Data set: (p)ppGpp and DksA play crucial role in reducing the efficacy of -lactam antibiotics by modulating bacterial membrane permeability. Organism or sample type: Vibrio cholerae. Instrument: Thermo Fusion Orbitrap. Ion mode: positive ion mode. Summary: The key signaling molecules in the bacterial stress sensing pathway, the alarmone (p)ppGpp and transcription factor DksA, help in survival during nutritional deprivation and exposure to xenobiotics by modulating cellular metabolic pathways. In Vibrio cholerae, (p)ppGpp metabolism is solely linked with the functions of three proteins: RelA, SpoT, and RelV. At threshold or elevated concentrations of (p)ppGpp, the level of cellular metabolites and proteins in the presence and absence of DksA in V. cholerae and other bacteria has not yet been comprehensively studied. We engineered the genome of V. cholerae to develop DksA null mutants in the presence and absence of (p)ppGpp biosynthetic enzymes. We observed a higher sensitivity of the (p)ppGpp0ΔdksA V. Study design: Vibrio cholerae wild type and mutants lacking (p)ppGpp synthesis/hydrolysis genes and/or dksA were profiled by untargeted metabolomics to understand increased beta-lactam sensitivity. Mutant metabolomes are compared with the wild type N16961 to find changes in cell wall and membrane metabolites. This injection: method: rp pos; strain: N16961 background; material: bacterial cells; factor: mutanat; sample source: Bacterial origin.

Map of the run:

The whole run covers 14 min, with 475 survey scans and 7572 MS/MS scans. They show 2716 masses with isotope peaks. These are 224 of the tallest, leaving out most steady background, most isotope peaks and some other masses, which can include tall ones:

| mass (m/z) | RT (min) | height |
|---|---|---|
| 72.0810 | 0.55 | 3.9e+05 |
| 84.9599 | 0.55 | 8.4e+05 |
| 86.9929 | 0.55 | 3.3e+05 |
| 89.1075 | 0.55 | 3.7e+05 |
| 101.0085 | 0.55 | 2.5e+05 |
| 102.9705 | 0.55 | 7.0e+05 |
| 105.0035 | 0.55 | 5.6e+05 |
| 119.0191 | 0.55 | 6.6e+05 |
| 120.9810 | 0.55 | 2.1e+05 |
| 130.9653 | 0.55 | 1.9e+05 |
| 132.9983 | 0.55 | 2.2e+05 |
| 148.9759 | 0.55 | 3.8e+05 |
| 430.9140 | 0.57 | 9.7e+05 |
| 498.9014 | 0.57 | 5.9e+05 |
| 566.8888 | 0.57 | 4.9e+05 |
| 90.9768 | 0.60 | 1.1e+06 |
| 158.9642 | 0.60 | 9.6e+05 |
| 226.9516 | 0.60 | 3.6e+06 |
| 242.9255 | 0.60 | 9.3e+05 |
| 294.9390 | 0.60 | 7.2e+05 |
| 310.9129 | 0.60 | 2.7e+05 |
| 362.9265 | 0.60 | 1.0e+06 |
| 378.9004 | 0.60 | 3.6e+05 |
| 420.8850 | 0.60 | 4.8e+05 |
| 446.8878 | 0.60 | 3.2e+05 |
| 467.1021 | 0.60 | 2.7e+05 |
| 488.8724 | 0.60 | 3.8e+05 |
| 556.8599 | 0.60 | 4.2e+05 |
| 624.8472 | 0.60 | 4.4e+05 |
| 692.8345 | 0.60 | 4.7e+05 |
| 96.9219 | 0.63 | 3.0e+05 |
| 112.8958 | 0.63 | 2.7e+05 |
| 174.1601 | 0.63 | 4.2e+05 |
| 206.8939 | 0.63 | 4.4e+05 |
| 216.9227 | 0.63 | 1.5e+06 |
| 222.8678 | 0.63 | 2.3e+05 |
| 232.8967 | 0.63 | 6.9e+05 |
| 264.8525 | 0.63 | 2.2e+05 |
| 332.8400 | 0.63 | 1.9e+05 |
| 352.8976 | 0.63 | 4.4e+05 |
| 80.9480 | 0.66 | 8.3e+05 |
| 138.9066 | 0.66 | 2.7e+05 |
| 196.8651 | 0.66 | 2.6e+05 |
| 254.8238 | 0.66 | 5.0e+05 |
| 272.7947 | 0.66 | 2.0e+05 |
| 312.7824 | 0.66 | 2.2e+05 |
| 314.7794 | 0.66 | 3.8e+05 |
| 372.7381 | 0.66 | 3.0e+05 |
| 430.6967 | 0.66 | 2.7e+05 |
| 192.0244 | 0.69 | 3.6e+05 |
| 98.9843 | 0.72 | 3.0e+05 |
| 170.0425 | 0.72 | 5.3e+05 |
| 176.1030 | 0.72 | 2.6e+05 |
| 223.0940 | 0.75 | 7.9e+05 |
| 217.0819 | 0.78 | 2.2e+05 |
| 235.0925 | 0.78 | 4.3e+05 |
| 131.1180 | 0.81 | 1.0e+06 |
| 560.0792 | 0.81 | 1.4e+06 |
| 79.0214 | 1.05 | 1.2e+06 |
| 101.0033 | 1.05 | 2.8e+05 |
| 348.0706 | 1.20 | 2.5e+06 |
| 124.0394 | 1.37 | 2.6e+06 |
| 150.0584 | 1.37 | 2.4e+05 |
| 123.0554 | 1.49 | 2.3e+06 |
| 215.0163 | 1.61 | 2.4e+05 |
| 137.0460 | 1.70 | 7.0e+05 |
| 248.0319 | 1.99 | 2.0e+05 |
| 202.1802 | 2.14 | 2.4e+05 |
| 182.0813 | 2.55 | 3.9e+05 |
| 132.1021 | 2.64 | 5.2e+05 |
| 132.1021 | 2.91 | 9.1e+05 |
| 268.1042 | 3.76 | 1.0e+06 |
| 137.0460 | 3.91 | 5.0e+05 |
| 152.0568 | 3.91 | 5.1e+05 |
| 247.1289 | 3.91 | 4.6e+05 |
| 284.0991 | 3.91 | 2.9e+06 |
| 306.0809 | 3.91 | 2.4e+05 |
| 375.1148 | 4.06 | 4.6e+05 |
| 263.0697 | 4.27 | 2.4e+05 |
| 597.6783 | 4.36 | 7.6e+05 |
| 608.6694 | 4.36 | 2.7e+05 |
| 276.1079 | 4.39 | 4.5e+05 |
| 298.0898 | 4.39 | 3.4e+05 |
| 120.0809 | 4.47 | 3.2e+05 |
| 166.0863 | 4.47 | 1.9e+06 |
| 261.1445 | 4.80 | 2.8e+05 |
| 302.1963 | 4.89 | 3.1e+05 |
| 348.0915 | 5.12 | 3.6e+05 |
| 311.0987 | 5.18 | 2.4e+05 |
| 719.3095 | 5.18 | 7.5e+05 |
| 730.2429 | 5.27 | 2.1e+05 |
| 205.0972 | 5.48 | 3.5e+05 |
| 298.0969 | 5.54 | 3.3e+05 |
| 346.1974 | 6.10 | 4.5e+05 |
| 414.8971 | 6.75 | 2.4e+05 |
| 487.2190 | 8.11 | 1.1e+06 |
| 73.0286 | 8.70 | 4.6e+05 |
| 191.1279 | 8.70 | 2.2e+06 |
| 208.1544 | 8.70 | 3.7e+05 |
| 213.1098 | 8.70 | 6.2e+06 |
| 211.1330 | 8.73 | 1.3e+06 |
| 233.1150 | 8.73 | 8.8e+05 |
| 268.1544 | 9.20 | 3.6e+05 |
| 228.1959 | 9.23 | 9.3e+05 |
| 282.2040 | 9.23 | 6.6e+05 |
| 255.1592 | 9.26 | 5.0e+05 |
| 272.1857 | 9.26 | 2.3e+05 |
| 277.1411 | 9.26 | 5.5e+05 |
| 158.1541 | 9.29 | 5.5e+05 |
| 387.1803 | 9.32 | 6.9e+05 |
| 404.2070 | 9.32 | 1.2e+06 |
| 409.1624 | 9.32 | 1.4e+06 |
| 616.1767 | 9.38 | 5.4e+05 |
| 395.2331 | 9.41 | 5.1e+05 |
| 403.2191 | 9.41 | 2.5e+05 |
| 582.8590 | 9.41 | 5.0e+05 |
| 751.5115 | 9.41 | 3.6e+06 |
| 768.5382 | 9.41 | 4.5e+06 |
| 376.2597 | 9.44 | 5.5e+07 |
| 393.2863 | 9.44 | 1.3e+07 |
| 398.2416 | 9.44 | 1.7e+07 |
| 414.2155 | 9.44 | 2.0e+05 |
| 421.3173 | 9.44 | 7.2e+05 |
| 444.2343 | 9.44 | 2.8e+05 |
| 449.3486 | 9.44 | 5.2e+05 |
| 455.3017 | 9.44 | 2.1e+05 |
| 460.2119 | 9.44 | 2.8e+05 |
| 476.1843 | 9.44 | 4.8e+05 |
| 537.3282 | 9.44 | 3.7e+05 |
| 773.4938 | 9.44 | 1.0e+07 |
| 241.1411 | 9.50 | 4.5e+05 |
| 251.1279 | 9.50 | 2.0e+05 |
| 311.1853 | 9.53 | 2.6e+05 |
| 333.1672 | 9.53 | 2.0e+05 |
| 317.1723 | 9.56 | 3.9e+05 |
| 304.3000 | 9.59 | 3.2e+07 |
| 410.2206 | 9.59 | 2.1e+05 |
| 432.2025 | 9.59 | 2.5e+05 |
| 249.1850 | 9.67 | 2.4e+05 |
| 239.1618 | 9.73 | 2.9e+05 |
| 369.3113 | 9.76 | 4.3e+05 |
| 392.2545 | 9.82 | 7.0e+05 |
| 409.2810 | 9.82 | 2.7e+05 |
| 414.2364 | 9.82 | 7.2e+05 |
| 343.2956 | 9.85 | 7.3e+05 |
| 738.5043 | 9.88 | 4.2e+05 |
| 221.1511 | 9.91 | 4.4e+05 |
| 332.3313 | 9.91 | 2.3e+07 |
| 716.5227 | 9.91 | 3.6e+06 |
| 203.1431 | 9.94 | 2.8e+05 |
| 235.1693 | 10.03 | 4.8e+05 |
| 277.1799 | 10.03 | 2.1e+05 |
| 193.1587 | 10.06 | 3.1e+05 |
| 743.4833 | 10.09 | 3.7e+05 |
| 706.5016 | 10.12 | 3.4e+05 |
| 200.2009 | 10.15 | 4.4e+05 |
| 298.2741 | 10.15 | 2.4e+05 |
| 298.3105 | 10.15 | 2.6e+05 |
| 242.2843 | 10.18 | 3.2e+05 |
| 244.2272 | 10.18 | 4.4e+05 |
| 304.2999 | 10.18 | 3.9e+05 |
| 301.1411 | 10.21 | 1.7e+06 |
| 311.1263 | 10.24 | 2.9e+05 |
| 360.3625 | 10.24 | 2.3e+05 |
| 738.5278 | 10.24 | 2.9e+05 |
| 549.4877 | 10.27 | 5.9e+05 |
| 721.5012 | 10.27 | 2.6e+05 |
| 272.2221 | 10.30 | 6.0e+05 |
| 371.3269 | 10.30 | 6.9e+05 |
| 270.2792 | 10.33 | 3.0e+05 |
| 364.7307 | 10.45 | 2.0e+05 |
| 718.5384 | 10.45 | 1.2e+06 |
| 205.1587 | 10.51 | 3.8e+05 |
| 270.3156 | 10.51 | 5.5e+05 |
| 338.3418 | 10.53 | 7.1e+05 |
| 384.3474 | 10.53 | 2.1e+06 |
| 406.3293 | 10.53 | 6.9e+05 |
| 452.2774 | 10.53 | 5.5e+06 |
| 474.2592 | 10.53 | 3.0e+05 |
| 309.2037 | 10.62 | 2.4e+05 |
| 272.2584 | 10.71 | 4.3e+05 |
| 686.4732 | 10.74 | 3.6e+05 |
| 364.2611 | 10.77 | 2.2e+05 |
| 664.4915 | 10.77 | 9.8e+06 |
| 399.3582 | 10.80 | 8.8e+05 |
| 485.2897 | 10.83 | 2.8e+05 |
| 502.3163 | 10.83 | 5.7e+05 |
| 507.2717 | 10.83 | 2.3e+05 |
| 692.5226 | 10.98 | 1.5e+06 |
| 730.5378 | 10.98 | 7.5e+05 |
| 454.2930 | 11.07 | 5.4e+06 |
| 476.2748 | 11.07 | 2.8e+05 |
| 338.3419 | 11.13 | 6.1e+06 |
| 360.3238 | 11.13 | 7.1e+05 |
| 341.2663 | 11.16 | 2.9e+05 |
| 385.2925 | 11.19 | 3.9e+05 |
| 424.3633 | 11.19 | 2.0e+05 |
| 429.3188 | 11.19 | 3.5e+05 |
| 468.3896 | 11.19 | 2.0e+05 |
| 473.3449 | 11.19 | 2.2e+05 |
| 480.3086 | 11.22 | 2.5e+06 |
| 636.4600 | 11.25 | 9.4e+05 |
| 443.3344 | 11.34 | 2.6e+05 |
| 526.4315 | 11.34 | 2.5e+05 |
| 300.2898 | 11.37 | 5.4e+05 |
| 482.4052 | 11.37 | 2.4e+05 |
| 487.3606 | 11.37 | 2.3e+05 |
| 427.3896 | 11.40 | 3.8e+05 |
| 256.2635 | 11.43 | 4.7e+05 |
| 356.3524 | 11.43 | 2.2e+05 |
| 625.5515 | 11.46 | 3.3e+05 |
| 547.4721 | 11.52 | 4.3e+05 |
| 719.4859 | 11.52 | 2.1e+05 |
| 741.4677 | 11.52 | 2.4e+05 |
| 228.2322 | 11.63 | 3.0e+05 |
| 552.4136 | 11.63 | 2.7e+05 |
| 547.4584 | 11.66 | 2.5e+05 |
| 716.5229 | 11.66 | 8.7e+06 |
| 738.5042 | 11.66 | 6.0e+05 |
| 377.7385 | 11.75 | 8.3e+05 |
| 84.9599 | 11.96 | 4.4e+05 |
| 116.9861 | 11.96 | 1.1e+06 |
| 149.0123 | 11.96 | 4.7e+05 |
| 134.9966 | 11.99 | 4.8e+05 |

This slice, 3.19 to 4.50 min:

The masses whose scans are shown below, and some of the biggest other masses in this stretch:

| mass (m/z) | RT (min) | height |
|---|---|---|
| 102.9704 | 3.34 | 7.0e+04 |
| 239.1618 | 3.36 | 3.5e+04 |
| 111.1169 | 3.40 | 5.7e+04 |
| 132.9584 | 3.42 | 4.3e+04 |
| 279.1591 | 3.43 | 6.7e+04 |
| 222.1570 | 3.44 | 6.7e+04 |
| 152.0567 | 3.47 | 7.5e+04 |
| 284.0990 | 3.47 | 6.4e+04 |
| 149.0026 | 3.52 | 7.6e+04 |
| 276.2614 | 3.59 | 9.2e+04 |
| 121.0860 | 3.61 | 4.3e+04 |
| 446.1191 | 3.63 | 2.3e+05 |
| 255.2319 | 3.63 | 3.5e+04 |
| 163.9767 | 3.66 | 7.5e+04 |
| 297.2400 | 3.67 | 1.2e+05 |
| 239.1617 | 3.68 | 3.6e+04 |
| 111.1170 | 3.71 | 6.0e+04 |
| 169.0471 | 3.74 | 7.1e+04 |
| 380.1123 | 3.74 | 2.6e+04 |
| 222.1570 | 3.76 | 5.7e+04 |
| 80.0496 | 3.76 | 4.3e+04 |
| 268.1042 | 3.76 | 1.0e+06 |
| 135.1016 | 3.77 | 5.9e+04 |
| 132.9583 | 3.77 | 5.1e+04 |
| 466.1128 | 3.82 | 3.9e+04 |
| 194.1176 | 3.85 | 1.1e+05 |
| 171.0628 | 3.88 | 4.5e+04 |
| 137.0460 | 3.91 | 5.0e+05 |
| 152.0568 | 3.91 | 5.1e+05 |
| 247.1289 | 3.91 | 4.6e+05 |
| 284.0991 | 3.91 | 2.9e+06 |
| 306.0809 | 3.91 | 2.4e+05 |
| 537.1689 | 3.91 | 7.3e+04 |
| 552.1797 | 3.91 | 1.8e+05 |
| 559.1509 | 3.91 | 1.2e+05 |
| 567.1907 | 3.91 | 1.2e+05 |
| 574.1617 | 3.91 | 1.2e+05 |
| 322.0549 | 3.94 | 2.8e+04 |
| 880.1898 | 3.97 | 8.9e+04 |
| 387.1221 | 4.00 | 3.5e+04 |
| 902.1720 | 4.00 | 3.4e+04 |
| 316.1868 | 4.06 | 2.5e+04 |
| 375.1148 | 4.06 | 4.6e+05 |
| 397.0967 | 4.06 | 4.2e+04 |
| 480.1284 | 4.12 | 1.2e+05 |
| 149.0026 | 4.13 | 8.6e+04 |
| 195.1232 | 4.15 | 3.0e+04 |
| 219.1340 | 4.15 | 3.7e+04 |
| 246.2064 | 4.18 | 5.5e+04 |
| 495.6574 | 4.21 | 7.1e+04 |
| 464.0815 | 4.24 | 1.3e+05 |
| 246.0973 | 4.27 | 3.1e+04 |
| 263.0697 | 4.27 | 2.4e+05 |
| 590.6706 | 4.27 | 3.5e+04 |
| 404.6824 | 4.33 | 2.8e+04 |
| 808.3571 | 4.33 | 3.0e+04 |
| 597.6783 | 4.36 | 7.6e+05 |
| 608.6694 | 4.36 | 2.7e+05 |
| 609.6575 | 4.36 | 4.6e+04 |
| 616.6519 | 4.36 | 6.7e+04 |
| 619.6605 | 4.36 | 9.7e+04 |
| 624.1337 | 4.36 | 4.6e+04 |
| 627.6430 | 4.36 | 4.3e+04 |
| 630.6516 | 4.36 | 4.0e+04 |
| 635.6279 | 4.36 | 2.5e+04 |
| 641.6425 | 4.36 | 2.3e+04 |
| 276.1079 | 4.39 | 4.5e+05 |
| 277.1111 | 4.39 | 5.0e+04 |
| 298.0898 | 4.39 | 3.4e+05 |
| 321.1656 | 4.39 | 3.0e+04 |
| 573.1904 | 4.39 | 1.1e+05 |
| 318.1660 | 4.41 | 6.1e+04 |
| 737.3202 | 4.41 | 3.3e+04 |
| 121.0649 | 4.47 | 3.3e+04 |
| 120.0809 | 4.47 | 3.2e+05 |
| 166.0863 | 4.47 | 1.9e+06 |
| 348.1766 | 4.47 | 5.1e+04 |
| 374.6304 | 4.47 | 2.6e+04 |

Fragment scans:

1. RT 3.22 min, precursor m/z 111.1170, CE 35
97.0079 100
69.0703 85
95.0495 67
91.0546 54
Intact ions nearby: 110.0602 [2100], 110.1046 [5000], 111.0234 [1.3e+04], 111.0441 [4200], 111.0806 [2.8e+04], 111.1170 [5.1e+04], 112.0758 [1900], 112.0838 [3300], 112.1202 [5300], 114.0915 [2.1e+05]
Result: Composition C8H15+; not identified further.

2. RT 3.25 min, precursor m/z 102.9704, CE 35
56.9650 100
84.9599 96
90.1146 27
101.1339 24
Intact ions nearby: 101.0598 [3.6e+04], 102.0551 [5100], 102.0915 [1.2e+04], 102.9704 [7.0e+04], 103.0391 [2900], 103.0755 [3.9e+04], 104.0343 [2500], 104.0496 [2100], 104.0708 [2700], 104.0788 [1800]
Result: Reads as inorganic or metal-containing ion. Estimated probability 0.65.

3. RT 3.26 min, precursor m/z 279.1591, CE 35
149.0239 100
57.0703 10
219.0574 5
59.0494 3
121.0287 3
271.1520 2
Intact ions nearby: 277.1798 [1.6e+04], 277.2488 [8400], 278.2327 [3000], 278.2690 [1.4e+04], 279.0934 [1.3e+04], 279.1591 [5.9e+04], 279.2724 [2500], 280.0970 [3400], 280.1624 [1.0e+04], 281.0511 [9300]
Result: [M+H]+ of C16H22O4; probably Dibutyl phthalate, CCCCOC(=O)c1ccccc1C(=O)OCCCC or a near isomer. Estimated probability 0.82. Class: Benzene and substituted derivatives.
Peak formulas, by exact mass:
m/z 57.0703 C4H9+
m/z 149.0239 C8H5O3+ (C8H18O lost)

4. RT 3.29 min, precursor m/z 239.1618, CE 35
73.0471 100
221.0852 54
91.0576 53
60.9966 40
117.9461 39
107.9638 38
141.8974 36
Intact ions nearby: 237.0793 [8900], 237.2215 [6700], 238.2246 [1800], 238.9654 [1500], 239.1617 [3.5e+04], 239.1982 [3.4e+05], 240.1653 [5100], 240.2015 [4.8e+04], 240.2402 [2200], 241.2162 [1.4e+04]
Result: Reads as siloxane background ion. This scan alone may not settle the call. Estimated probability 0.93. The spectrum may be mixed.

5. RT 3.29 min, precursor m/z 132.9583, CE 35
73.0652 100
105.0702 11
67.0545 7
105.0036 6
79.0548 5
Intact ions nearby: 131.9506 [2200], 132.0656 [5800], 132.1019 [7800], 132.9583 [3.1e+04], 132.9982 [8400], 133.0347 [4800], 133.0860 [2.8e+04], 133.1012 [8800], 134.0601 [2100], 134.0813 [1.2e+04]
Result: Formula: undetermined. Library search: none. The spectrum may be mixed.

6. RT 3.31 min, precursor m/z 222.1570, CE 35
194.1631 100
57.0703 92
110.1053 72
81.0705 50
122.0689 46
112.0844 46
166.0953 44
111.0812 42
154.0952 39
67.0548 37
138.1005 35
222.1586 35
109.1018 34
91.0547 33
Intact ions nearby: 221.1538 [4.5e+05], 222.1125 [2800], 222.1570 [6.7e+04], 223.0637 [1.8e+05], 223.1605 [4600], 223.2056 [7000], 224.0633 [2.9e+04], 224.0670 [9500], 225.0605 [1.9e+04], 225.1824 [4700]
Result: Composition C14H21O2+; not identified further. What was isolated is the M+1 isotope of that ion.

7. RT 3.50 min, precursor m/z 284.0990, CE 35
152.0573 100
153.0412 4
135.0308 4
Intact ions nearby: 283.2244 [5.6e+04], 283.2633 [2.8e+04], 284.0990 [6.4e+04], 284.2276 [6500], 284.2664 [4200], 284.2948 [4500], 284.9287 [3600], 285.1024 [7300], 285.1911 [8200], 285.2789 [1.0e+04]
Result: [M+H]+ of C10H13N5O5; a weak lead is Guanosine, Nc1nc2c(ncn2C2OC(CO)C(O)C2O)c(=O)[nH]1 or something close to it. Estimated probability 0.52.
Peak formulas, by exact mass:
m/z 152.0573 C5H6N5O+ (C5H8O4 lost)
m/z 153.0412 C5H5N4O2+ (C5H9NO3 lost)
Candidates for C10H13N5O5 [M+H]+, with the chance of each:
Guanosine, Nc1nc2c(ncn2C2OC(CO)C(O)C2O)c(=O)[nH]1 0.09
Nc1[nH]c(=O)nc2c1ncn2C1(O)C(O)COC1CO 0.04
something else 0.87

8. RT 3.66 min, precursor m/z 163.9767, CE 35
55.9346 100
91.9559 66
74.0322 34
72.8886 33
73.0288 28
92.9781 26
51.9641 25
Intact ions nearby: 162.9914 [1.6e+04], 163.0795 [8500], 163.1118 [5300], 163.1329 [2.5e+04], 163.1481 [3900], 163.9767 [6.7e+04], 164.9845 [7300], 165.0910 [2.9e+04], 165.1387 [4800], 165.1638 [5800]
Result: Reads as inorganic or metal-containing ion. Estimated probability 0.80.

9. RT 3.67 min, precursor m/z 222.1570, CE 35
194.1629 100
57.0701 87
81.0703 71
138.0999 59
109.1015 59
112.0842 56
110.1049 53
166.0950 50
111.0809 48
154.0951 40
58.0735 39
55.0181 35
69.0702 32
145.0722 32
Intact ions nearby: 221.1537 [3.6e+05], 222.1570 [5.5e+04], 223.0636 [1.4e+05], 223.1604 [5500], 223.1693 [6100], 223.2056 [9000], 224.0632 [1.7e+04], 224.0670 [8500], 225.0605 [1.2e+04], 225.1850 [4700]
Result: Composition C14H21O2+; not identified further. What was isolated is the M+1 isotope of that ion.

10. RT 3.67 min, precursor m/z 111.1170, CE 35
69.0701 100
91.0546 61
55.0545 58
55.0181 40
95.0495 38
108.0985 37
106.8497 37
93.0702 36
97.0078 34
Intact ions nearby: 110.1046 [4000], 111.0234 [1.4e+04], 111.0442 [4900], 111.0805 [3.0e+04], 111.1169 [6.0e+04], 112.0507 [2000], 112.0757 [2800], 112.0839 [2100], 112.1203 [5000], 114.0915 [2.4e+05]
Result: Composition C8H15+; not identified further.

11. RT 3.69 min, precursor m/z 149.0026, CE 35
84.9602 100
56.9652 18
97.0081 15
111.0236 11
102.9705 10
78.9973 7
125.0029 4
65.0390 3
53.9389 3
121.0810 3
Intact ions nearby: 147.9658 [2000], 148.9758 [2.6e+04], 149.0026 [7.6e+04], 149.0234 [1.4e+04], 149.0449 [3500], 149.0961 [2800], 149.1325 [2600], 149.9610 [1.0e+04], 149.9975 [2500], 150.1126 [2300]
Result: Reads as calcium adduct ion (CaC5H5N2O+). Estimated probability 0.70.

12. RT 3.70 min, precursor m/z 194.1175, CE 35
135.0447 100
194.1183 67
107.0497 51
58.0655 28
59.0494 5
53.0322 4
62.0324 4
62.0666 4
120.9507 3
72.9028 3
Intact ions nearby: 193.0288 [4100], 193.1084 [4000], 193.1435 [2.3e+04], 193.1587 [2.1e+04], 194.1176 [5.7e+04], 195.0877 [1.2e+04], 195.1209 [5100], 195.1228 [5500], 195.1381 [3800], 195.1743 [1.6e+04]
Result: Tentatively (4-carboxyphenyl)methyl-trimethylazanium, C[N+](C)(C)Cc1ccc(C(=O)O)cc1 (C11H16NO2, [M]+). Estimated probability 0.56.
Peak formulas, by exact mass:
m/z 58.0655 C3H8N+ (C8H8O2 lost)
m/z 59.0494 C3H7O+ (C8H9NO lost)
m/z 107.0497 C7H7O+ (C4H9NO lost)
m/z 135.0447 C8H7O2+ (C3H9N lost)
m/z 194.1183 precursor
Candidates for C11H16NO2 [M]+, with the chance of each:
(4-carboxyphenyl)methyl-trimethylazanium, C[N+](C)(C)Cc1ccc(C(=O)O)cc1 0.56
(3-carboxyphenyl)methyl-trimethylazanium, C[N+](C)(C)Cc1cccc(C(=O)O)c1 0.06
something else 0.38

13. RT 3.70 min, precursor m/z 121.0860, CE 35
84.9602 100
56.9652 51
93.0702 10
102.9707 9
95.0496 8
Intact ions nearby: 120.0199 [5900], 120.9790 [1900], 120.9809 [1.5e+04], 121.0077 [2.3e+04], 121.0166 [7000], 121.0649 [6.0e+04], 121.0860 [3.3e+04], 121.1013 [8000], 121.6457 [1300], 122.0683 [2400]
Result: Best ion formula, uncertain: C5H13O3+. This ion alone may not settle the call. Much of the strong signal is not assigned to this ion. The spectrum may be mixed.

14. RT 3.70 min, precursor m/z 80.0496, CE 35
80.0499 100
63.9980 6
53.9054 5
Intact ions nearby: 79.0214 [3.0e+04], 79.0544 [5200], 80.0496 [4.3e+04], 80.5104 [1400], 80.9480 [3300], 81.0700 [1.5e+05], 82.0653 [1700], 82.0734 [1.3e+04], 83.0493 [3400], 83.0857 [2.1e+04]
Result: Composition C5H6N+; not identified further. This scan alone may not settle the call.

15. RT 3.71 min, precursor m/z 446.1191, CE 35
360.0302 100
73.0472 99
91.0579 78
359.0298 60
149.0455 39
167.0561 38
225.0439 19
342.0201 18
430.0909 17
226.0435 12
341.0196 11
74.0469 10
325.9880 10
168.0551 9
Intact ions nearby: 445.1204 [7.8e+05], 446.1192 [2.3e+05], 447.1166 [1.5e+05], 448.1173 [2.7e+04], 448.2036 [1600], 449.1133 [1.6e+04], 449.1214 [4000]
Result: Reads as siloxane background ion. Estimated probability 0.95.

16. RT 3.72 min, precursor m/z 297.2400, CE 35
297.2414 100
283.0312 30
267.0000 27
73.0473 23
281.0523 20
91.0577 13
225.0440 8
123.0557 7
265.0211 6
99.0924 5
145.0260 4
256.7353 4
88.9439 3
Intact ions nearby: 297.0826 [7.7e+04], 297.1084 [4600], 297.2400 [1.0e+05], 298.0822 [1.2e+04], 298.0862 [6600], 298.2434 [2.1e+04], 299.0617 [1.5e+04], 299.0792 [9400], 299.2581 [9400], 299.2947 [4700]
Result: Composition C16H34NaO3+; not identified further. This ion alone may not settle the call. Much of the strong signal is not assigned to this ion.

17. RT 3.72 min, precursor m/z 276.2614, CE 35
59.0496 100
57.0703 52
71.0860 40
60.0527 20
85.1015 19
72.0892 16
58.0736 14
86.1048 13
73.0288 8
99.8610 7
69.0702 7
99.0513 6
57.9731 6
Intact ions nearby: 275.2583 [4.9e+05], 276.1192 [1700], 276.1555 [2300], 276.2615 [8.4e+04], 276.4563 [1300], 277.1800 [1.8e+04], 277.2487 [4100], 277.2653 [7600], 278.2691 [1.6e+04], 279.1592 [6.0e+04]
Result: C16H35O3+; most likely C16H34O3 as [M+H]+. No structure assigned. What was isolated is the M+1 isotope of that ion. Estimated probability 0.92.

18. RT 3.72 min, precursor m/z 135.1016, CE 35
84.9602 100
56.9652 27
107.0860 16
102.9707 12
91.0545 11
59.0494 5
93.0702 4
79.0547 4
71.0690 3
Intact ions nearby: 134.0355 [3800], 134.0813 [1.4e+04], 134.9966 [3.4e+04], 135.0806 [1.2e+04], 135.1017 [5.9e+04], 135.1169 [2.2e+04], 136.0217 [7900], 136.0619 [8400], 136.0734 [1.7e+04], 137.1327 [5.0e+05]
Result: Best ion formula, uncertain: C6H15O3+. Much of the strong signal is not assigned to this ion. The spectrum may be mixed.

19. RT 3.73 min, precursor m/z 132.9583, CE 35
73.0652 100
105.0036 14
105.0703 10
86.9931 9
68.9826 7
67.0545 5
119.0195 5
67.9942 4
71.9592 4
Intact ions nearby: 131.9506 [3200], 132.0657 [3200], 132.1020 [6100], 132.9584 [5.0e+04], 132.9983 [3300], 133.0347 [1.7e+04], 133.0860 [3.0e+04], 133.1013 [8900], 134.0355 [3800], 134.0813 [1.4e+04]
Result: Formula: undetermined. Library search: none. The spectrum may be mixed.

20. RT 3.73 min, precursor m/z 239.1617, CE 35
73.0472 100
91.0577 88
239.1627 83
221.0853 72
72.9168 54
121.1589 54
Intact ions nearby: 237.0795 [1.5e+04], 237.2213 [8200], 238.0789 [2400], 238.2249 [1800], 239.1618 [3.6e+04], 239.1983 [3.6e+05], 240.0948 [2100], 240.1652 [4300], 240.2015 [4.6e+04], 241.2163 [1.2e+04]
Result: Reads as siloxane background ion. This scan alone may not settle the call. Estimated probability 0.93. The spectrum may be mixed.

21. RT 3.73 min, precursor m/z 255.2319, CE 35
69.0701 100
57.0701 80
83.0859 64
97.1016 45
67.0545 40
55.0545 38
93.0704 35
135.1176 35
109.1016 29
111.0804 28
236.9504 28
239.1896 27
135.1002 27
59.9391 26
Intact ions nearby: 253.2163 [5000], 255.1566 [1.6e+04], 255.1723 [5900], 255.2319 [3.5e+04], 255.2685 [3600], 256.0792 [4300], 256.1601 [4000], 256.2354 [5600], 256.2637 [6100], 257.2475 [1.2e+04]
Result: C16H31O2+; most likely C16H30O2 as [M+H]+. No structure assigned. Estimated probability 0.82.
Peak formulas, by exact mass:
m/z 55.0545 C4H7+
m/z 57.0701 C4H9+ (C12H22O2 lost)
m/z 67.0545 C5H7+ (C11H24O2 lost)
m/z 69.0701 C5H9+ (C11H22O2 lost)
m/z 83.0859 C6H11+ (C10H20O2 lost)
m/z 93.0704 C7H9+
m/z 97.1016 C7H13+ (C9H18O2 lost)
m/z 109.1016 C8H13+ (C8H18O2 lost)
m/z 111.0804 C7H11O+ (C9H20O lost)
m/z 135.1176 C10H15+

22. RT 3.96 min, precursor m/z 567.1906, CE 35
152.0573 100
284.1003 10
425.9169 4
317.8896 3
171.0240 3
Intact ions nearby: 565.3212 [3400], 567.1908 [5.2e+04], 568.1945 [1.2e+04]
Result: Composition C20H27N10O10+; not identified further. This scan alone may not settle the call. Estimated probability 0.91.
Peak formulas, by exact mass:
m/z 152.0573 C5H6N5O+
m/z 284.1003 C10H14N5O5+

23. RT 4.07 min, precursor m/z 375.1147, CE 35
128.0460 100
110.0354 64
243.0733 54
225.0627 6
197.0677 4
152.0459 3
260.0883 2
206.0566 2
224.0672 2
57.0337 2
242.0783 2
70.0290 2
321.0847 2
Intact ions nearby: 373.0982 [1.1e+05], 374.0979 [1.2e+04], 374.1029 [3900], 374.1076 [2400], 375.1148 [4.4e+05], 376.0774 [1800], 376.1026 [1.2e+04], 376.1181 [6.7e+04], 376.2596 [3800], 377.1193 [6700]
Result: [M+H]+ of C13H18N4O9, probably Nc1c(C(=O)NC(CC(=O)O)C(=O)O)ncn1C1OC(CO)C(O)C1O. Estimated probability 0.74.
Peak formulas, by exact mass:
m/z 110.0354 C4H4N3O+
m/z 128.0460 C4H6N3O2+
m/z 225.0627 C8H9N4O4+ (C5H10O5 lost)
m/z 243.0733 C8H11N4O5+ from *n1cnc(C(=O)NC(CC(=O)O)C(=O)O)c1N
Candidates for C13H18N4O9 [M+H]+, with the chance of each:
Nc1c(C(=O)NC(CC(=O)O)C(=O)O)ncn1C1OC(CO)C(O)C1O 0.74
something else 0.26

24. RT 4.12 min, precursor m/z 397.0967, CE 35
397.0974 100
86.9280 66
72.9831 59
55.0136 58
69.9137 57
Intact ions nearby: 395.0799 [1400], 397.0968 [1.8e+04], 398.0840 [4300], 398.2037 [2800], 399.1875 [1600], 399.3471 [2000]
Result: Appears at about the same time as scan 23, and together they fit one molecule, C13H18N4O9, as [M+H]+ there and [M+Na]+ here. The ion is then C13H18N4NaO9+.

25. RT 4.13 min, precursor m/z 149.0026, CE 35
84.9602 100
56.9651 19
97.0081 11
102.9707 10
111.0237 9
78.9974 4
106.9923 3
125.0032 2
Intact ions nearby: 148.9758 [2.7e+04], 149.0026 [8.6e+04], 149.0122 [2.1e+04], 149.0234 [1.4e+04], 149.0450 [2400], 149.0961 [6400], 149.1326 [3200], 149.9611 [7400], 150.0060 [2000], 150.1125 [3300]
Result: Reads as calcium adduct ion (CaC5H5N2O+). Estimated probability 0.70.

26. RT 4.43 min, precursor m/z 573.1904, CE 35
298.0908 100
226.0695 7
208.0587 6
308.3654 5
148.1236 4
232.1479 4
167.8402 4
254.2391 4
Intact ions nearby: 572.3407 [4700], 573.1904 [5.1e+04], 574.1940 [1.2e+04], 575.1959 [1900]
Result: C22H34N2NaO14+; most likely C11H17NO7 as [2M+Na]+. No structure assigned. This ion alone may not settle the call. Estimated probability 0.85.
Peak formulas, by exact mass:
m/z 208.0587 C8H11NNaO4+
m/z 226.0695 C8H13NNaO5+
m/z 298.0908 C11H17NNaO7+

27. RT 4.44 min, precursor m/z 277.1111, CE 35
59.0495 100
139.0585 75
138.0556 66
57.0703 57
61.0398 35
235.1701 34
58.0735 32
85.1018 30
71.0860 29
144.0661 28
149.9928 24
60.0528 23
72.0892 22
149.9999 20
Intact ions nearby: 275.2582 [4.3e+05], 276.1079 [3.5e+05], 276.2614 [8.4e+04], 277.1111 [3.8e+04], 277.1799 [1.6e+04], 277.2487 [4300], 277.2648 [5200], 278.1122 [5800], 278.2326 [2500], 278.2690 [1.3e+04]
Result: Composition C11H18NO7+; not identified further. What was isolated is the M+1 isotope of that ion.

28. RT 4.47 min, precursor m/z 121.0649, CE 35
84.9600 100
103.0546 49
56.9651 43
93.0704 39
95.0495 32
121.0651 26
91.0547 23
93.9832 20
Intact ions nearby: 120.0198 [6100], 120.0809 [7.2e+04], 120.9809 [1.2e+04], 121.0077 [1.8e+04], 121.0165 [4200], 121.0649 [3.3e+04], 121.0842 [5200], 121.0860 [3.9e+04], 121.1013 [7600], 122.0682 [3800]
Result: Composition C8H9O+; not identified further. This scan alone may not settle the call. The spectrum may be mixed.

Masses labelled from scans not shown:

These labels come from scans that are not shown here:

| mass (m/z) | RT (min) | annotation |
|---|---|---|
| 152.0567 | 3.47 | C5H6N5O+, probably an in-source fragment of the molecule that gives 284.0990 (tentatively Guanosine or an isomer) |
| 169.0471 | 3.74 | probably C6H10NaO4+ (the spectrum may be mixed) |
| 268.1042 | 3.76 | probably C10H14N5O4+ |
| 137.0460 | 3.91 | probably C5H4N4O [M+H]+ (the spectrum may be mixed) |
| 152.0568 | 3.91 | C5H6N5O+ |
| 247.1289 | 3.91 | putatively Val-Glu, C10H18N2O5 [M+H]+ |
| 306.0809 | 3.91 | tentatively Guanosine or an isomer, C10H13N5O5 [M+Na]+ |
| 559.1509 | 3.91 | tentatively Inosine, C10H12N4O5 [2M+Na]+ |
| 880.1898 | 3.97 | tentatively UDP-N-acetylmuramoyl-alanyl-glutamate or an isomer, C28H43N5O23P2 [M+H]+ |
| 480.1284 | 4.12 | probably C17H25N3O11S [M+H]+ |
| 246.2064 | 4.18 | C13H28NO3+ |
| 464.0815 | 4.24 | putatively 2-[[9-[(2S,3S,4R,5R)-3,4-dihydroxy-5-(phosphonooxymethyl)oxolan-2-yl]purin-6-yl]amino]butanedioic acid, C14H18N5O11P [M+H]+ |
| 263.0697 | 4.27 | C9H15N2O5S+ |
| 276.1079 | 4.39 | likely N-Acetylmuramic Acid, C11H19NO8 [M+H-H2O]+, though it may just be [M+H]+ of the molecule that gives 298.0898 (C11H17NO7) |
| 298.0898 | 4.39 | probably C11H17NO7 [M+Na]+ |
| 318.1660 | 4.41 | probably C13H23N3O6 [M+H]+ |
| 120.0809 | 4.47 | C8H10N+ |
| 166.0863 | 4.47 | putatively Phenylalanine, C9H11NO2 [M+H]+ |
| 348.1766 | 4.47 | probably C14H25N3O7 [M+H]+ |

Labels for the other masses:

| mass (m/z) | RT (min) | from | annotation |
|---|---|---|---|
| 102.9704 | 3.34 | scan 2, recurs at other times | probably an inorganic or metal-containing ion (perhaps background, or a peak's tail) |
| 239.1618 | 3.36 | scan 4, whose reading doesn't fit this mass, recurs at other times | unknown (perhaps background, or a peak's tail) |
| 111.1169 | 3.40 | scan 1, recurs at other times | probably C8H15+ (perhaps background, or a peak's tail) |
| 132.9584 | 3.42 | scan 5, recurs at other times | unknown (perhaps background, or a peak's tail) |
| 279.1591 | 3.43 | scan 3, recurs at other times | likely Dibutyl phthalate or an isomer, C16H22O4 [M+H]+, usually a lab contaminant (perhaps background, or a peak's tail) |
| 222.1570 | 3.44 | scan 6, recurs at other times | perhaps an isotope peak of C14H21O2+ (perhaps background, or a peak's tail) |
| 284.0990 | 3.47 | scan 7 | tentatively Guanosine or an isomer, C10H13N5O5 [M+H]+ |
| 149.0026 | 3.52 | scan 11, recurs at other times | probably a calcium adduct ion (perhaps background, or a peak's tail) |
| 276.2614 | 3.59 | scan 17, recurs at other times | perhaps an isotope peak of C16H35O3+ (perhaps background, or a peak's tail) |
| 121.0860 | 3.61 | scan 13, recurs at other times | tentatively C5H13O3+ (the spectrum may be mixed) (perhaps background, or a peak's tail) |
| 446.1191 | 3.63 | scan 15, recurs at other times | probably a siloxane background ion (perhaps background, or a peak's tail) |
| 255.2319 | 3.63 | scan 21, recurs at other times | probably C16H30O2 [M+H]+ (perhaps background, or a peak's tail) |
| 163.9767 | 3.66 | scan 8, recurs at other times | probably an inorganic or metal-containing ion (perhaps background, or a peak's tail) |
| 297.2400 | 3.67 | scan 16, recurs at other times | probably C16H34NaO3+ (the spectrum may be mixed) (perhaps background, or a peak's tail) |
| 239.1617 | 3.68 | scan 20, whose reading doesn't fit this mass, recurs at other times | unknown (perhaps background, or a peak's tail) |
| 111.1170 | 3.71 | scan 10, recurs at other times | probably C8H15+ (perhaps background, or a peak's tail) |
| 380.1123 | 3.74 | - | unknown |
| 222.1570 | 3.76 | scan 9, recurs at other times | perhaps an isotope peak of C14H21O2+ (perhaps background, or a peak's tail) |
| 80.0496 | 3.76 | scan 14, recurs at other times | probably C5H6N+ (perhaps background, or a peak's tail) |
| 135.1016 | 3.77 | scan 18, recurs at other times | tentatively C6H15O3+ (the spectrum may be mixed) (perhaps background, or a peak's tail) |
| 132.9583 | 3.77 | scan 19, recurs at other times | unknown (perhaps background, or a peak's tail) |
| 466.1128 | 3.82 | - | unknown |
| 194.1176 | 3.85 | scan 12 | tentatively (4-carboxyphenyl)methyl-trimethylazanium, C11H16NO2 [M]+, usually a lab contaminant |
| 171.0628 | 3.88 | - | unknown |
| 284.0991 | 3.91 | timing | probably [M+H]+ of the molecule that gives 306.0809 (tentatively Guanosine or an isomer) |
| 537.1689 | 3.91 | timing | probably [2M+H]+ of the molecule that gives 559.1509 (tentatively Inosine) |
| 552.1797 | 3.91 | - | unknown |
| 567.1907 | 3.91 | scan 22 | probably C20H27N10O10+ |
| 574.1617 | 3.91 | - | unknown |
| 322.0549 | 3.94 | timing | probably [M+K]+ of the molecule that gives 306.0809 (tentatively Guanosine or an isomer) |
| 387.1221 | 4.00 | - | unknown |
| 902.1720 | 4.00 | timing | probably [M+Na]+ of the molecule that gives 880.1898 (tentatively UDP-N-acetylmuramoyl-alanyl-glutamate or an isomer) |
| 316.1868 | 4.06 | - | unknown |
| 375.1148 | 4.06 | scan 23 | likely Nc1c(C(=O)NC(CC(=O)O)C(=O)O)ncn1C1OC(CO)C(O)C1O, C13H18N4O9 [M+H]+ |
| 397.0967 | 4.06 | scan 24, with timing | probably [M+Na]+ of the molecule that gives 375.1148 (C13H18N4O9) |
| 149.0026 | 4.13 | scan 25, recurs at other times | probably a calcium adduct ion (perhaps background, or a peak's tail) |
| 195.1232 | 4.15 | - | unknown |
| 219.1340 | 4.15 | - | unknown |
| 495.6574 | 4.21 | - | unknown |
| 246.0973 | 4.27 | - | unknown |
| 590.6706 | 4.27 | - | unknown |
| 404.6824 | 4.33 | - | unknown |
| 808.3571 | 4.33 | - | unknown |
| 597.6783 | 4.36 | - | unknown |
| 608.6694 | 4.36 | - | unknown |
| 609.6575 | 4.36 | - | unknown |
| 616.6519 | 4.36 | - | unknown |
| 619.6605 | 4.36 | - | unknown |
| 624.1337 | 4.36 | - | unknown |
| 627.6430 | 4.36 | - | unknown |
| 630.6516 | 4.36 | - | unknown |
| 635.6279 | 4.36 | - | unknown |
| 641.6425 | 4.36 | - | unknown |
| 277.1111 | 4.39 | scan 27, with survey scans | probably an isotope peak of 276.1079 |
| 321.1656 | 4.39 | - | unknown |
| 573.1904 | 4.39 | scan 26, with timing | probably [2M+Na]+ of the molecule that gives 298.0898 (C11H17NO7) |
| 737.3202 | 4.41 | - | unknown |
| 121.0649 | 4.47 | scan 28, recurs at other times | probably C8H9O+ (the spectrum may be mixed) (perhaps background, or a peak's tail) |
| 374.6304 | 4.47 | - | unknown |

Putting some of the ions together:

- At 3.47 min, 2 masses probably come from one molecule, tentatively Guanosine or an isomer (C10H13N5O5): 284.0990 [M+H]+ and 152.0567 fragment.
- At 3.91 min, 3 masses probably come from one molecule, tentatively Guanosine or an isomer (C10H13N5O5): 306.0809 [M+Na]+, 284.0991 [M+H]+ and 322.0549 [M+K]+.
- At 3.91 min, 2 masses probably come from one molecule, tentatively Inosine (C10H12N4O5): 559.1509 [2M+Na]+ and 537.1689 [2M+H]+.
- At 3.97 min, 2 masses probably come from one molecule, tentatively UDP-N-acetylmuramoyl-alanyl-glutamate or an isomer (C28H43N5O23P2): 880.1898 [M+H]+ and 902.1720 [M+Na]+.
- At 4.06 min, 2 masses probably come from one molecule, likely Nc1c(C(=O)NC(CC(=O)O)C(=O)O)ncn1C1OC(CO)C(O)C1O (C13H18N4O9): 375.1148 [M+H]+ and 397.0967 [M+Na]+.
- At 4.39 min, 2 masses probably come from one molecule, C11H17NO7: 298.0898 [M+Na]+ and 573.1904 [2M+Na]+.